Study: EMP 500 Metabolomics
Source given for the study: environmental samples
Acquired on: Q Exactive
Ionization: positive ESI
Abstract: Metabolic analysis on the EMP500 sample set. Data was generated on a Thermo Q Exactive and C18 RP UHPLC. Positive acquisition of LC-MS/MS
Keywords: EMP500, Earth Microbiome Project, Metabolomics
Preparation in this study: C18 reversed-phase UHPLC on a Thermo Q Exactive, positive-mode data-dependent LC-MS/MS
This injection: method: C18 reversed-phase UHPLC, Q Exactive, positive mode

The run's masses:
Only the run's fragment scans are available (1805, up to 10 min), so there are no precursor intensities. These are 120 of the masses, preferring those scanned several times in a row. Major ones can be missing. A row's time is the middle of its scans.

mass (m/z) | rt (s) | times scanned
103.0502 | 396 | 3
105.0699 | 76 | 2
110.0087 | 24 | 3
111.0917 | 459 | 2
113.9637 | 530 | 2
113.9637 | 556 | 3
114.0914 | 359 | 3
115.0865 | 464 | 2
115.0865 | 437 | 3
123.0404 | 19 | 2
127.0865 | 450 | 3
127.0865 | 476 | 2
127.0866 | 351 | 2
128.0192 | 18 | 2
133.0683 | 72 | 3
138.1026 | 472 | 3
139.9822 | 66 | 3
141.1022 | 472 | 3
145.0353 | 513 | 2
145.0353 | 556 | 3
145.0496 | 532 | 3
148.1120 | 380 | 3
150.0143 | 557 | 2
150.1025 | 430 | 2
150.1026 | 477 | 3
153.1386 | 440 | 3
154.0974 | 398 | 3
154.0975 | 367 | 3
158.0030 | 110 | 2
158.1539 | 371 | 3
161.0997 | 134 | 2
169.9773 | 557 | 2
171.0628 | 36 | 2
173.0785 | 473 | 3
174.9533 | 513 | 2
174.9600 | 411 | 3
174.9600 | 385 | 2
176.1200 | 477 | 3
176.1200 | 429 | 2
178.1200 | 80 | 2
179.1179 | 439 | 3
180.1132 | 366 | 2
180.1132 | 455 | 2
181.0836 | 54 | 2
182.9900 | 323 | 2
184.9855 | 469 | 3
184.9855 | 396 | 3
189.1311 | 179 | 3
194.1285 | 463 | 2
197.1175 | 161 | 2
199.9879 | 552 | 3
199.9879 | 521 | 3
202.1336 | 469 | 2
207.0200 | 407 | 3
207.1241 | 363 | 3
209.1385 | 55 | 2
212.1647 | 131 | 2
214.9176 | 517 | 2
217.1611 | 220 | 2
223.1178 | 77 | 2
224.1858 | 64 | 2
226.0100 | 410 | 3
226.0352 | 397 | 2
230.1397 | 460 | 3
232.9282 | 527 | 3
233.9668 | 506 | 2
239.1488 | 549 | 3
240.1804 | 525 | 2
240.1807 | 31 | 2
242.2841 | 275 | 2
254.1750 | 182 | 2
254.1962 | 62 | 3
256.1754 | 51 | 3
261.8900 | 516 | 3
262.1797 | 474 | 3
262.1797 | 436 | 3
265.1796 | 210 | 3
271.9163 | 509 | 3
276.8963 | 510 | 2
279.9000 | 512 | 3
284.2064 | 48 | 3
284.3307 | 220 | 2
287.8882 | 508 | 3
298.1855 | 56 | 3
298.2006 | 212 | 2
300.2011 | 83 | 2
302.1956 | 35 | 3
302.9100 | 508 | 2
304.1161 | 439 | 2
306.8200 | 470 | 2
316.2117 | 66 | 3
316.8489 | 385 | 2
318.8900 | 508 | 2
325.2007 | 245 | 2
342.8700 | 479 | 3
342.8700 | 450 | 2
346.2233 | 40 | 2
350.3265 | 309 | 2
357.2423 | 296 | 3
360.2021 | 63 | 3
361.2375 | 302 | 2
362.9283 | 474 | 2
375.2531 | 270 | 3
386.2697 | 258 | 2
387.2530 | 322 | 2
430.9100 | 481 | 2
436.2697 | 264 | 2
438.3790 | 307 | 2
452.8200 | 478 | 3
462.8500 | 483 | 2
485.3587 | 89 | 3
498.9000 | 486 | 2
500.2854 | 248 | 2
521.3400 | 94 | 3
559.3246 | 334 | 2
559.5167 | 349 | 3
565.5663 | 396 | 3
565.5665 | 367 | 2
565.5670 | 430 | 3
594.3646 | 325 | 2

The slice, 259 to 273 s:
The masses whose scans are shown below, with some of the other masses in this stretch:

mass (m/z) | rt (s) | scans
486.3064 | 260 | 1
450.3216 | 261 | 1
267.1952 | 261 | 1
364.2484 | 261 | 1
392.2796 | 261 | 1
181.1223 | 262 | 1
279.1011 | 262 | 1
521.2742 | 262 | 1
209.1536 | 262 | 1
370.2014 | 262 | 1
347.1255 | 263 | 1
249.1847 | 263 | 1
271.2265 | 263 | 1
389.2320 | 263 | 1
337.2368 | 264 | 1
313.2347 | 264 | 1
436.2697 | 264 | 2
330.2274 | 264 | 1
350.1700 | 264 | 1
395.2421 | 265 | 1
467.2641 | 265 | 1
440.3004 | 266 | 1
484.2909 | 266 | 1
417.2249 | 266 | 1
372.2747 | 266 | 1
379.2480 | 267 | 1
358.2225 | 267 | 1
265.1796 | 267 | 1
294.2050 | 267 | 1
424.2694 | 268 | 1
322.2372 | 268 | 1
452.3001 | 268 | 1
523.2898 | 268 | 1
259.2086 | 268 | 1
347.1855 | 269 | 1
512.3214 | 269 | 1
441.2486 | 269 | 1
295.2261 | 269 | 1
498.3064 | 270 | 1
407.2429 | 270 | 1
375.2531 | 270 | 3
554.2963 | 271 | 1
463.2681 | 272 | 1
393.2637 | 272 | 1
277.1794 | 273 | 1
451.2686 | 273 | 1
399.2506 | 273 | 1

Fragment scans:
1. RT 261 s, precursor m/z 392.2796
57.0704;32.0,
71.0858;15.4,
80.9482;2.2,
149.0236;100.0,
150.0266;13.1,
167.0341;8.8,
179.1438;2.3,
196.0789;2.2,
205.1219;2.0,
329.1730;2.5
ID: Ion formula C23H38NO4+; adduct and structure open. Confidence 0.98. Likely class: Benzene and substituted derivatives.
Peaks: m/z 57.0704 C4H9+; m/z 71.0858 C5H11+; m/z 149.0236 C8H5O3+; m/z 167.0341 C8H7O4+

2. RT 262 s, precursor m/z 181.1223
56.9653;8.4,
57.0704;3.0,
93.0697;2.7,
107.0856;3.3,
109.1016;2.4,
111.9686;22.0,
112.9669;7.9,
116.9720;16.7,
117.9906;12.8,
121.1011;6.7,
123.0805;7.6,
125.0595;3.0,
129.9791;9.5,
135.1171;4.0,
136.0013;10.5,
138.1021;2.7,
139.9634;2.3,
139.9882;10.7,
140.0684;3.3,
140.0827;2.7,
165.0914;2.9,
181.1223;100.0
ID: Ion formula C11H17O2+; adduct and structure open. A better scan would help confirm this.

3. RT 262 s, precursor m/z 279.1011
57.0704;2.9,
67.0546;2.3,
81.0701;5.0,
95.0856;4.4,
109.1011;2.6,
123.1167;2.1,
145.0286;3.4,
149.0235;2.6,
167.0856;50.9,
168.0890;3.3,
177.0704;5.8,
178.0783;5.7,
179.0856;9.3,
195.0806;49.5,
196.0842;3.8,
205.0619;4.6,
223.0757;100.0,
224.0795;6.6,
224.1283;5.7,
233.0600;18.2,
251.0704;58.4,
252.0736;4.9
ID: Likely formula C18H14O3 ([M+H]+, ion C18H15O3+). Confidence 0.96.
Peaks: m/z 81.0701 C6H9+ loss of C12H6O3; m/z 167.0856 C13H11+ loss of C5H4O3; m/z 177.0704 C14H9+ loss of C4H6O3; m/z 179.0856 C14H11+ loss of C4H4O3; m/z 195.0806 C14H11O+ loss of C4H4O2; m/z 223.0757 C15H11O2+ loss of C3H4O; m/z 233.0600 C16H9O2+ loss of C2H6O; m/z 251.0704 C16H11O3+ loss of C2H4
Structure candidates for C18H14O3 [M+H]+, most likely first: 0.34 2-ethoxy-3-phenylnaphthalene-1,4-dione, CCOC1=C(c2ccccc2)C(=O)c2ccccc2C1=O; 0.12 2-ethoxy-6-phenylnaphthalene-1,4-dione, CCOC1=CC(=O)c2cc(-c3ccccc3)ccc2C1=O; 0.05 2-(4-ethoxyphenyl)naphthalene-1,4-dione, CCOc1ccc(C2=CC(=O)c3ccccc3C2=O)cc1; 0.03 2-ethoxy-5-phenylnaphthalene-1,4-dione, CCOC1=CC(=O)c2c(cccc2-c2ccccc2)C1=O; 0.46 other

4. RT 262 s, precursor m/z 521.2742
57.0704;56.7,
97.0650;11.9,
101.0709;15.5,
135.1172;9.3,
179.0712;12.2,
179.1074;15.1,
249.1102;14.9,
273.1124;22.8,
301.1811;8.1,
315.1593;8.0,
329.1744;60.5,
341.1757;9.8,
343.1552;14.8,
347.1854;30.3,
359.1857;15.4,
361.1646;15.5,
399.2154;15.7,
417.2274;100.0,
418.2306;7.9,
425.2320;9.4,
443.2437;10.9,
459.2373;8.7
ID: Likely formula C28H40O9 ([M+H]+, ion C28H41O9+). Confidence 0.87.
Peaks: m/z 57.0704 C4H9+; m/z 97.0650 C6H9O+; m/z 135.1172 C10H15+; m/z 179.0712 C10H11O3+; m/z 179.1074 C11H15O2+; m/z 273.1124 C16H17O4+; m/z 301.1811 C19H25O3+; m/z 315.1593 C19H23O4+; m/z 329.1744 C20H25O4+ loss of C8H16O5; m/z 341.1757 C21H25O4+ loss of C7H16O5; m/z 343.1552 C20H23O5+ loss of C8H18O4; m/z 347.1854 C20H27O5+ loss of C8H14O4; m/z 359.1857 C21H27O5+ loss of C7H14O4; m/z 361.1646 C20H25O6+ loss of C8H16O3; m/z 399.2154 C24H31O5+ loss of C4H10O4; m/z 417.2274 C24H33O6+ loss of C4H8O3; m/z 425.2320 C26H33O5+; m/z 443.2437 C26H35O6+ loss of C2H6O3; m/z 459.2373 C26H35O7+ loss of C2H6O2

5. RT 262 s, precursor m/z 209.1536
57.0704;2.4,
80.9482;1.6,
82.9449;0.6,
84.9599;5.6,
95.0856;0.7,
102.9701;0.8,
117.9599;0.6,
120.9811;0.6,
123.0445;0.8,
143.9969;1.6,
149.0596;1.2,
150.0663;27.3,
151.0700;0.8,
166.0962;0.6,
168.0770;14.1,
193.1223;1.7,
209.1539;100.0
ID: Ion formula C13H21O2+; adduct and structure open. A better scan would help confirm this.

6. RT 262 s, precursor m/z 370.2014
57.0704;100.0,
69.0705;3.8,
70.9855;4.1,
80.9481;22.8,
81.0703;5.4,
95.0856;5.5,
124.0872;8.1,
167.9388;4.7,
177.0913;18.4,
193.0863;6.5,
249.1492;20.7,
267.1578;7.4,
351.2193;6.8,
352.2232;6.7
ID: Tentative composition C22H28NO4+. A better scan would help confirm this. Confidence 0.71.
Peaks: m/z 57.0704 C4H9+; m/z 81.0703 C6H9+; m/z 95.0856 C7H11+; m/z 177.0913 C11H13O2+ loss of C11H15NO2; m/z 193.0863 C11H13O3+ loss of C11H15NO; m/z 249.1492 C15H21O3+ loss of C7H7NO

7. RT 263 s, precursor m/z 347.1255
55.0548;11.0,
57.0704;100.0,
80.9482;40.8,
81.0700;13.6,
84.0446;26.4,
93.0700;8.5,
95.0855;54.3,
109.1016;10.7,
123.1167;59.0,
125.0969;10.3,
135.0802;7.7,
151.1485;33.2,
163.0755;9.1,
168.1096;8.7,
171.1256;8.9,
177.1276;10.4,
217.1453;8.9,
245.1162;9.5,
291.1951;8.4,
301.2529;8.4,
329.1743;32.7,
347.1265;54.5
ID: Tentative composition C20H20NaO4+. Another ion of the same compound would help confirm this. Confidence 0.76.
Peaks: m/z 55.0548 C4H7+; m/z 57.0704 C4H9+; m/z 81.0700 C6H9+; m/z 93.0700 C7H9+; m/z 95.0855 C7H11+; m/z 109.1016 C8H13+; m/z 123.1167 C9H15+; m/z 125.0969 C8H13O+; m/z 135.0802 C9H11O+; m/z 163.0755 C10H11O2+ loss of C10H9NaO2; m/z 177.1276 C12H17O+ loss of C8H3NaO3; m/z 347.1265 C20H20NaO4+ (precursor)

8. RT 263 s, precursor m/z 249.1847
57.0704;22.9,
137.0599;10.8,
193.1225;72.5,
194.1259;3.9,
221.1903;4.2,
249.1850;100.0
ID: Likely 3',5'-Bis(tert-butyl)-4'-hydroxyacetophenone, CC(=O)c1cc(C(C)(C)C)c(O)c(C(C)(C)C)c1 (C16H24O2, [M+H]+). Confidence 0.76.
Peaks: m/z 57.0704 C4H9+ loss of C12H16O2; m/z 137.0599 C8H9O2+ loss of C8H16; m/z 193.1225 C12H17O2+ loss of C4H8; m/z 221.1903 C15H25O+ loss of CO; m/z 249.1850 C16H25O2+ (precursor)
Structure candidates for C16H24O2 [M+H]+, most likely first: 0.76 3',5'-Bis(tert-butyl)-4'-hydroxyacetophenone, CC(=O)c1cc(C(C)(C)C)c(O)c(C(C)(C)C)c1; 0.03 1-(3,5-ditert-butyl-2-hydroxyphenyl)ethanone, CC(=O)c1cc(C(C)(C)C)cc(C(C)(C)C)c1O; 0.03 7-tert-butyl-2,2,8-trimethyl-3,4-dihydrochromen-6-ol, Cc1c2c(cc(O)c1C(C)(C)C)CCC(C)(C)O2; 0.18 other

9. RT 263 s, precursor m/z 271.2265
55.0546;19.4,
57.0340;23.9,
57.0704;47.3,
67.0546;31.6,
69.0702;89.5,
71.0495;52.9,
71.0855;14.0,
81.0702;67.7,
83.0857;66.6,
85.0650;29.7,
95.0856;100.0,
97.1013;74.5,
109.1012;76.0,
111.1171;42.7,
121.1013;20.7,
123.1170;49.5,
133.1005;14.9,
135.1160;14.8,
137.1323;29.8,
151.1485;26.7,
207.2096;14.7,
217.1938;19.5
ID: Ion formula C16H31O3+; adduct and structure open. Confidence 0.97.
Peaks: m/z 55.0546 C4H7+; m/z 57.0340 C3H5O+; m/z 57.0704 C4H9+; m/z 67.0546 C5H7+; m/z 69.0702 C5H9+; m/z 71.0495 C4H7O+; m/z 71.0855 C5H11+; m/z 81.0702 C6H9+ loss of C10H22O3; m/z 83.0857 C6H11+ loss of C10H20O3; m/z 85.0650 C5H9O+ loss of C11H22O2; m/z 95.0856 C7H11+ loss of C9H20O3; m/z 97.1013 C7H13+ loss of C9H18O3; m/z 109.1012 C8H13+ loss of C8H18O3; m/z 111.1171 C8H15+ loss of C8H16O3; m/z 121.1013 C9H13+; m/z 123.1170 C9H15+ loss of C7H16O3; m/z 133.1005 C10H13+; m/z 135.1160 C10H15+; m/z 137.1323 C10H17+ loss of C6H14O3; m/z 151.1485 C11H19+ loss of C5H12O3

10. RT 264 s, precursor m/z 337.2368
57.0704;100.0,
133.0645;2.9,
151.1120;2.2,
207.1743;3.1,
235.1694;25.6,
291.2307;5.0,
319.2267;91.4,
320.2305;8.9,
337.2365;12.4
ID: Likely formula C20H32O4 ([M+H]+, ion C20H33O4+). Confidence 0.97.
Peaks: m/z 57.0704 C4H9+; m/z 235.1694 C15H23O2+ loss of C5H10O2; m/z 291.2307 C19H31O2+ loss of CH2O2; m/z 319.2267 C20H31O3+ loss of H2O; m/z 337.2365 C20H33O4+ (precursor)

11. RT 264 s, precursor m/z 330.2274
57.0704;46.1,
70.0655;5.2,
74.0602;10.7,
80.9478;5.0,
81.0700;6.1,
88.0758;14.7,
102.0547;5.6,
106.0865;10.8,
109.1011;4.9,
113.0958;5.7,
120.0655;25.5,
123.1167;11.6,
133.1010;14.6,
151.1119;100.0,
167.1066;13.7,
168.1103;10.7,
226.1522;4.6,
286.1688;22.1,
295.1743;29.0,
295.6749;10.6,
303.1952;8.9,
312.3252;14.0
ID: Ion formula C17H32NO5+; adduct and structure open. Confidence 0.92.
Peaks: m/z 57.0704 C4H9+; m/z 81.0700 C6H9+; m/z 109.1011 C8H13+; m/z 113.0958 C7H13O+; m/z 123.1167 C9H15+; m/z 133.1010 C10H13+; m/z 151.1119 C10H15O+ loss of C7H17NO4; m/z 167.1066 C10H15O2+ loss of C7H17NO3

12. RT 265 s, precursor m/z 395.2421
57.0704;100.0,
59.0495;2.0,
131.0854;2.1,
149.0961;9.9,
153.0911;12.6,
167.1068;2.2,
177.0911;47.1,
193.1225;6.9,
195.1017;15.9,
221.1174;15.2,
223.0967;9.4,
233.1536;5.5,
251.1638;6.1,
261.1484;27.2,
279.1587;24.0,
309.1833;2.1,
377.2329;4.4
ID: Tentative formulas, best first: C22H35O6+ 0.90. Under C22H35O6+: fragment formulas: 377.2329 C22H33O5+, 279.1587 C16H23O4+, 261.1484 C16H21O3+, 251.1638 C15H23O3+, 233.1536 C15H21O2+, 223.0967 C12H15O4+, 221.1174 C13H17O3+, 195.1017 C11H15O3+, 193.1225 C12H17O2+, 177.0911 C11H13O2+, 153.0911 C9H13O2+, 149.0961 C10H13O+, 57.0704 C4H9+.

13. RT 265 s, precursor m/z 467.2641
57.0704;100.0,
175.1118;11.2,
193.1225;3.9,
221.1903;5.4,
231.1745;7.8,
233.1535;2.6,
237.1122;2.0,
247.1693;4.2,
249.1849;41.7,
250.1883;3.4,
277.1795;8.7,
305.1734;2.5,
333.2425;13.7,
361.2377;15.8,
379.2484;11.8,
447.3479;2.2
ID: Tentative composition C25H39O8+. A better scan would help confirm this. Confidence 0.69.
Peaks: m/z 57.0704 C4H9+; m/z 175.1118 C12H15O+; m/z 221.1903 C15H25O+; m/z 231.1745 C16H23O+; m/z 247.1693 C16H23O2+; m/z 249.1849 C16H25O2+; m/z 277.1795 C17H25O3+ loss of C8H14O5; m/z 333.2425 C21H33O3+ loss of C4H6O5; m/z 361.2377 C22H33O4+ loss of C3H6O4; m/z 379.2484 C22H35O5+ loss of C3H4O3

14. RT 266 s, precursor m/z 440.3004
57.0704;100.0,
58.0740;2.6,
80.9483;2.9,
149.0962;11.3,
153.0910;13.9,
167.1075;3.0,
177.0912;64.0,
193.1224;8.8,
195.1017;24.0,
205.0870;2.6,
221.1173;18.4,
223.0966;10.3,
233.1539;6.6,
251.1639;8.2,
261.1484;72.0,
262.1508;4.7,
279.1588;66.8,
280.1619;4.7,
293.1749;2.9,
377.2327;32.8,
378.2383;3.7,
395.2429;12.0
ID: Likely formula C24H38O6 ([M+NH4]+, ion C24H42NO6+). Confidence 0.89.
Peaks: m/z 57.0704 C4H9+; m/z 149.0962 C10H13O+; m/z 153.0910 C9H13O2+; m/z 177.0912 C11H13O2+; m/z 193.1224 C12H17O2+; m/z 195.1017 C11H15O3+; m/z 221.1173 C13H17O3+; m/z 223.0966 C12H15O4+; m/z 233.1539 C15H21O2+; m/z 251.1639 C15H23O3+ loss of C9H19NO3; m/z 279.1588 C16H23O4+ loss of C8H19NO2; m/z 377.2327 C22H33O5+; m/z 395.2429 C22H35O6+ loss of C2H7N

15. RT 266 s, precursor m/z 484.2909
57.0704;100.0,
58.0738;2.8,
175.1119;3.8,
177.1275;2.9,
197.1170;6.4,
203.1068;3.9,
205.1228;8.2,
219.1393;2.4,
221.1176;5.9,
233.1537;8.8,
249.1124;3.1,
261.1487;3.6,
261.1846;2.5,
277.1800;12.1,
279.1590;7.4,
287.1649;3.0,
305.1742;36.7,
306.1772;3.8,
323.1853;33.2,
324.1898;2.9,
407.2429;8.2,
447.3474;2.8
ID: Likely formula C25H38O8 ([M+NH4]+, ion C25H42NO8+). Confidence 0.99.
Peaks: m/z 57.0704 C4H9+; m/z 197.1170 C11H17O3+; m/z 205.1228 C13H17O2+; m/z 221.1176 C13H17O3+; m/z 233.1537 C15H21O2+; m/z 277.1800 C17H25O3+; m/z 279.1590 C16H23O4+; m/z 305.1742 C18H25O4+ loss of C7H17NO4; m/z 323.1853 C18H27O5+ loss of C7H15NO3; m/z 407.2429 C23H35O6+ loss of C2H7NO2

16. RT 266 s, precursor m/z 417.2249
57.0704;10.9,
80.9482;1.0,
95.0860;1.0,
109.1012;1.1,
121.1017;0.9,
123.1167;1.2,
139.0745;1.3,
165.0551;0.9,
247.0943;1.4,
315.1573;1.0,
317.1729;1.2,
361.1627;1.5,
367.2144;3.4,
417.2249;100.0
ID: Tentative composition C22H34NaO6+. Confidence 0.57.
Peaks: m/z 57.0704 C4H9+; m/z 95.0860 C7H11+; m/z 109.1012 C8H13+; m/z 121.1017 C9H13+; m/z 123.1167 C9H15+; m/z 139.0745 C8H11O2+; m/z 165.0551 C9H9O3+; m/z 247.0943 C12H16NaO4+ loss of C10H18O2; m/z 315.1573 C17H24NaO4+ loss of C5H10O2; m/z 317.1729 C17H26NaO4+ loss of C5H8O2; m/z 361.1627 C18H26NaO6+ loss of C4H8; m/z 417.2249 C22H34NaO6+ (precursor)

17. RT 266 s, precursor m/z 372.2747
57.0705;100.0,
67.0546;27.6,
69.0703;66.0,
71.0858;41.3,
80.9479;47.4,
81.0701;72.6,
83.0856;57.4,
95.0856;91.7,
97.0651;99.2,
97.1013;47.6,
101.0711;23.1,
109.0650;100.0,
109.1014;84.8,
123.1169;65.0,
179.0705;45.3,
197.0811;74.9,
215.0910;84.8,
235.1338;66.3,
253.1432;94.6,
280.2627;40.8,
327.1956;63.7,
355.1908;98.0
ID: Ion formula C20H38NO5+; adduct and structure open. Confidence 0.93.
Peaks: m/z 57.0705 C4H9+; m/z 67.0546 C5H7+; m/z 69.0703 C5H9+; m/z 71.0858 C5H11+; m/z 81.0701 C6H9+; m/z 83.0856 C6H11+; m/z 95.0856 C7H11+; m/z 97.0651 C6H9O+; m/z 97.1013 C7H13+; m/z 109.0650 C7H9O+; m/z 109.1014 C8H13+; m/z 123.1169 C9H15+; m/z 179.0705 C10H11O3+; m/z 197.0811 C10H13O4+; m/z 215.0910 C10H15O5+ loss of C10H23N; m/z 280.2627 C18H34NO+ loss of C2H4O4

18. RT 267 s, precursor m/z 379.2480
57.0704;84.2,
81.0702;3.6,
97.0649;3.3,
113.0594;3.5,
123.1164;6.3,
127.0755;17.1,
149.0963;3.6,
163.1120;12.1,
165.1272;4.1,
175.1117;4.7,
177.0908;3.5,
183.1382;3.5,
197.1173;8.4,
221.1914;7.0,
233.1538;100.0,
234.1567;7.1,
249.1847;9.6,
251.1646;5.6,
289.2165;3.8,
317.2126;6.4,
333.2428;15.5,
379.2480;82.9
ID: Ion formula C22H35O5+; adduct and structure open. Confidence 0.99.
Peaks: m/z 57.0704 C4H9+; m/z 123.1164 C9H15+; m/z 127.0755 C7H11O2+; m/z 163.1120 C11H15O+; m/z 165.1272 C11H17O+; m/z 175.1117 C12H15O+; m/z 197.1173 C11H17O3+ loss of C11H18O2; m/z 221.1914 C15H25O+ loss of C7H10O4; m/z 233.1538 C15H21O2+ loss of C7H14O3; m/z 249.1847 C16H25O2+ loss of C6H10O3; m/z 251.1646 C15H23O3+ loss of C7H12O2; m/z 317.2126 C20H29O3+ loss of C2H6O2; m/z 333.2428 C21H33O3+ loss of CH2O2; m/z 379.2480 C22H35O5+ (precursor)

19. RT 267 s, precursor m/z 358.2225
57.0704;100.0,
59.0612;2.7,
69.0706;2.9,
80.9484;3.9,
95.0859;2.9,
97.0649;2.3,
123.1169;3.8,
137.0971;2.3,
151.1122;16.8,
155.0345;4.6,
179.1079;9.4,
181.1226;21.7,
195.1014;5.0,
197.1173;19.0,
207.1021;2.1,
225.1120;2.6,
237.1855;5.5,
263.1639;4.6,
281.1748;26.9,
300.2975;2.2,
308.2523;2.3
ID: Tentative formulas, best first: C18H32NO6+ 0.70. Under C18H32NO6+: peaks explained: 281.1748 C16H25O4+, 263.1639 C16H23O3+, 237.1855 C15H25O2+, 197.1173 C11H17O3+, 195.1014 C11H15O3+, 181.1226 C11H17O2+, 155.0345 C7H7O4+, 151.1122 C10H15O+, 57.0704 C4H9+.

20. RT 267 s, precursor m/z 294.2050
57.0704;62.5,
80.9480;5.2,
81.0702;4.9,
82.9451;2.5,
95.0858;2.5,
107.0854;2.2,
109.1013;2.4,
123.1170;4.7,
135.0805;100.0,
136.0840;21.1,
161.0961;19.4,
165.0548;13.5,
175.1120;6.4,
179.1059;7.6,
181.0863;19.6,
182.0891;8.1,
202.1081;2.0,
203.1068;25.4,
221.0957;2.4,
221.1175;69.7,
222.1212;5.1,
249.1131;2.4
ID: Likely formula C17H24O3 ([M+NH4]+, ion C17H28NO3+). Confidence 0.87.
Peaks: m/z 57.0704 C4H9+; m/z 81.0702 C6H9+; m/z 123.1170 C9H15+ loss of C8H13NO3; m/z 135.0805 C9H11O+ loss of C8H17NO2; m/z 161.0961 C11H13O+ loss of C6H15NO2; m/z 165.0548 C9H9O3+ loss of C8H19N; m/z 175.1120 C12H15O+ loss of C5H13NO2; m/z 179.1059 C11H15O2+ loss of C6H13NO; m/z 181.0863 C10H13O3+ loss of C7H15N; m/z 221.1175 C13H17O3+ loss of C4H11N

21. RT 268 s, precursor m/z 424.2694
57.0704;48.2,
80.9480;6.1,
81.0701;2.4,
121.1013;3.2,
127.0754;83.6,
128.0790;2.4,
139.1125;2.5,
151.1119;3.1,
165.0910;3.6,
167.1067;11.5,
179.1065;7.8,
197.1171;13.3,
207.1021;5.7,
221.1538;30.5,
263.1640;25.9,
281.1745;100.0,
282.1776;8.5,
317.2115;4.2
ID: Ion formula C23H38NO6+; adduct and structure open. Confidence 0.95.
Peaks: m/z 57.0704 C4H9+; m/z 127.0754 C7H11O2+; m/z 167.1067 C10H15O2+; m/z 179.1065 C11H15O2+; m/z 197.1171 C11H17O3+; m/z 207.1021 C12H15O3+; m/z 221.1538 C14H21O2+; m/z 263.1640 C16H23O3+ loss of C7H15NO3; m/z 281.1745 C16H25O4+ loss of C7H13NO2; m/z 317.2115 C20H29O3+ loss of C3H9NO3

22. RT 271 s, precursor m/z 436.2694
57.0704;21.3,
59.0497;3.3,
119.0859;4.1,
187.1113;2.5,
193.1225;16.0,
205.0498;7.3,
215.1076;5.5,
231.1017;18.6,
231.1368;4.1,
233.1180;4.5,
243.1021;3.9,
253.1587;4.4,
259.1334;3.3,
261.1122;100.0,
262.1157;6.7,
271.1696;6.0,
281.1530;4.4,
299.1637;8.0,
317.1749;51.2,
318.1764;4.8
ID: Tentative composition C24H38NO6+. Confidence 0.77.
Peaks: m/z 57.0704 C4H9+; m/z 119.0859 C9H11+; m/z 193.1225 C12H17O2+; m/z 205.0498 C11H9O4+; m/z 215.1076 C14H15O2+; m/z 231.1017 C14H15O3+; m/z 233.1180 C14H17O3+; m/z 261.1122 C15H17O4+ loss of C9H21NO2; m/z 271.1696 C18H23O2+ loss of C6H15NO4; m/z 317.1749 C19H25O4+ loss of C5H13NO2

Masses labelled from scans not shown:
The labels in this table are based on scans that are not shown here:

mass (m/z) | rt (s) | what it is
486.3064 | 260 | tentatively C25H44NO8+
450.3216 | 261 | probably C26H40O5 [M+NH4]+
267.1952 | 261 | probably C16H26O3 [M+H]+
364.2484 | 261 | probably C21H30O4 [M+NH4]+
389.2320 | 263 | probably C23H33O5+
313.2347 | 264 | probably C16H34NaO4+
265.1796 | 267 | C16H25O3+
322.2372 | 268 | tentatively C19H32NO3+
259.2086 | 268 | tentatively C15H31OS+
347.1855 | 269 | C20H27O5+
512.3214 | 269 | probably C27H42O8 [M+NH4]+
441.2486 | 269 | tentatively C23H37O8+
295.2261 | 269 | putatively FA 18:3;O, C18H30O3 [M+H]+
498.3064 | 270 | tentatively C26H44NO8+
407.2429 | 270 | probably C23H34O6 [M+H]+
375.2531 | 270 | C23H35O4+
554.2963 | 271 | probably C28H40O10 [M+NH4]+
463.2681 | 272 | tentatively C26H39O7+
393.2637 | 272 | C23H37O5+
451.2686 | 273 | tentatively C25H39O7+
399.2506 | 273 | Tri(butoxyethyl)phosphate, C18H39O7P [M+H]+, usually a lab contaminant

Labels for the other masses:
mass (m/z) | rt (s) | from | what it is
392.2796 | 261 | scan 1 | C23H38NO4+
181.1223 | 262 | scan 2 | probably C11H17O2+
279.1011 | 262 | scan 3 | probably C18H14O3 [M+H]+
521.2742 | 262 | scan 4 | probably C28H40O9 [M+H]+
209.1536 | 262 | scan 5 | probably C13H21O2+
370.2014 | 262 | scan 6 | tentatively C22H28NO4+
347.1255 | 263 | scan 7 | tentatively C20H20NaO4+
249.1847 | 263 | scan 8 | likely 3',5'-Bis(tert-butyl)-4'-hydroxyacetophenone, C16H24O2 [M+H]+, usually a lab contaminant
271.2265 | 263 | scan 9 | C16H31O3+
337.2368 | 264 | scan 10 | probably C20H32O4 [M+H]+
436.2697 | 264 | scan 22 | tentatively C24H38NO6+
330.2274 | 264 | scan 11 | C17H32NO5+
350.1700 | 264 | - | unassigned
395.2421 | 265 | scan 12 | unassigned
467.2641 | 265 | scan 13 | tentatively C25H39O8+
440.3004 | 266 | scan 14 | probably C24H38O6 [M+NH4]+
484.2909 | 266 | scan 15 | probably C25H38O8 [M+NH4]+
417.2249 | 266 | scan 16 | tentatively C22H34NaO6+
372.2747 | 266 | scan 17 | C20H38NO5+
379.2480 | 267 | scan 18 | C22H35O5+
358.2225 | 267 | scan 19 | unassigned
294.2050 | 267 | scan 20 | probably C17H24O3 [M+NH4]+
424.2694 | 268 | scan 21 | C23H38NO6+
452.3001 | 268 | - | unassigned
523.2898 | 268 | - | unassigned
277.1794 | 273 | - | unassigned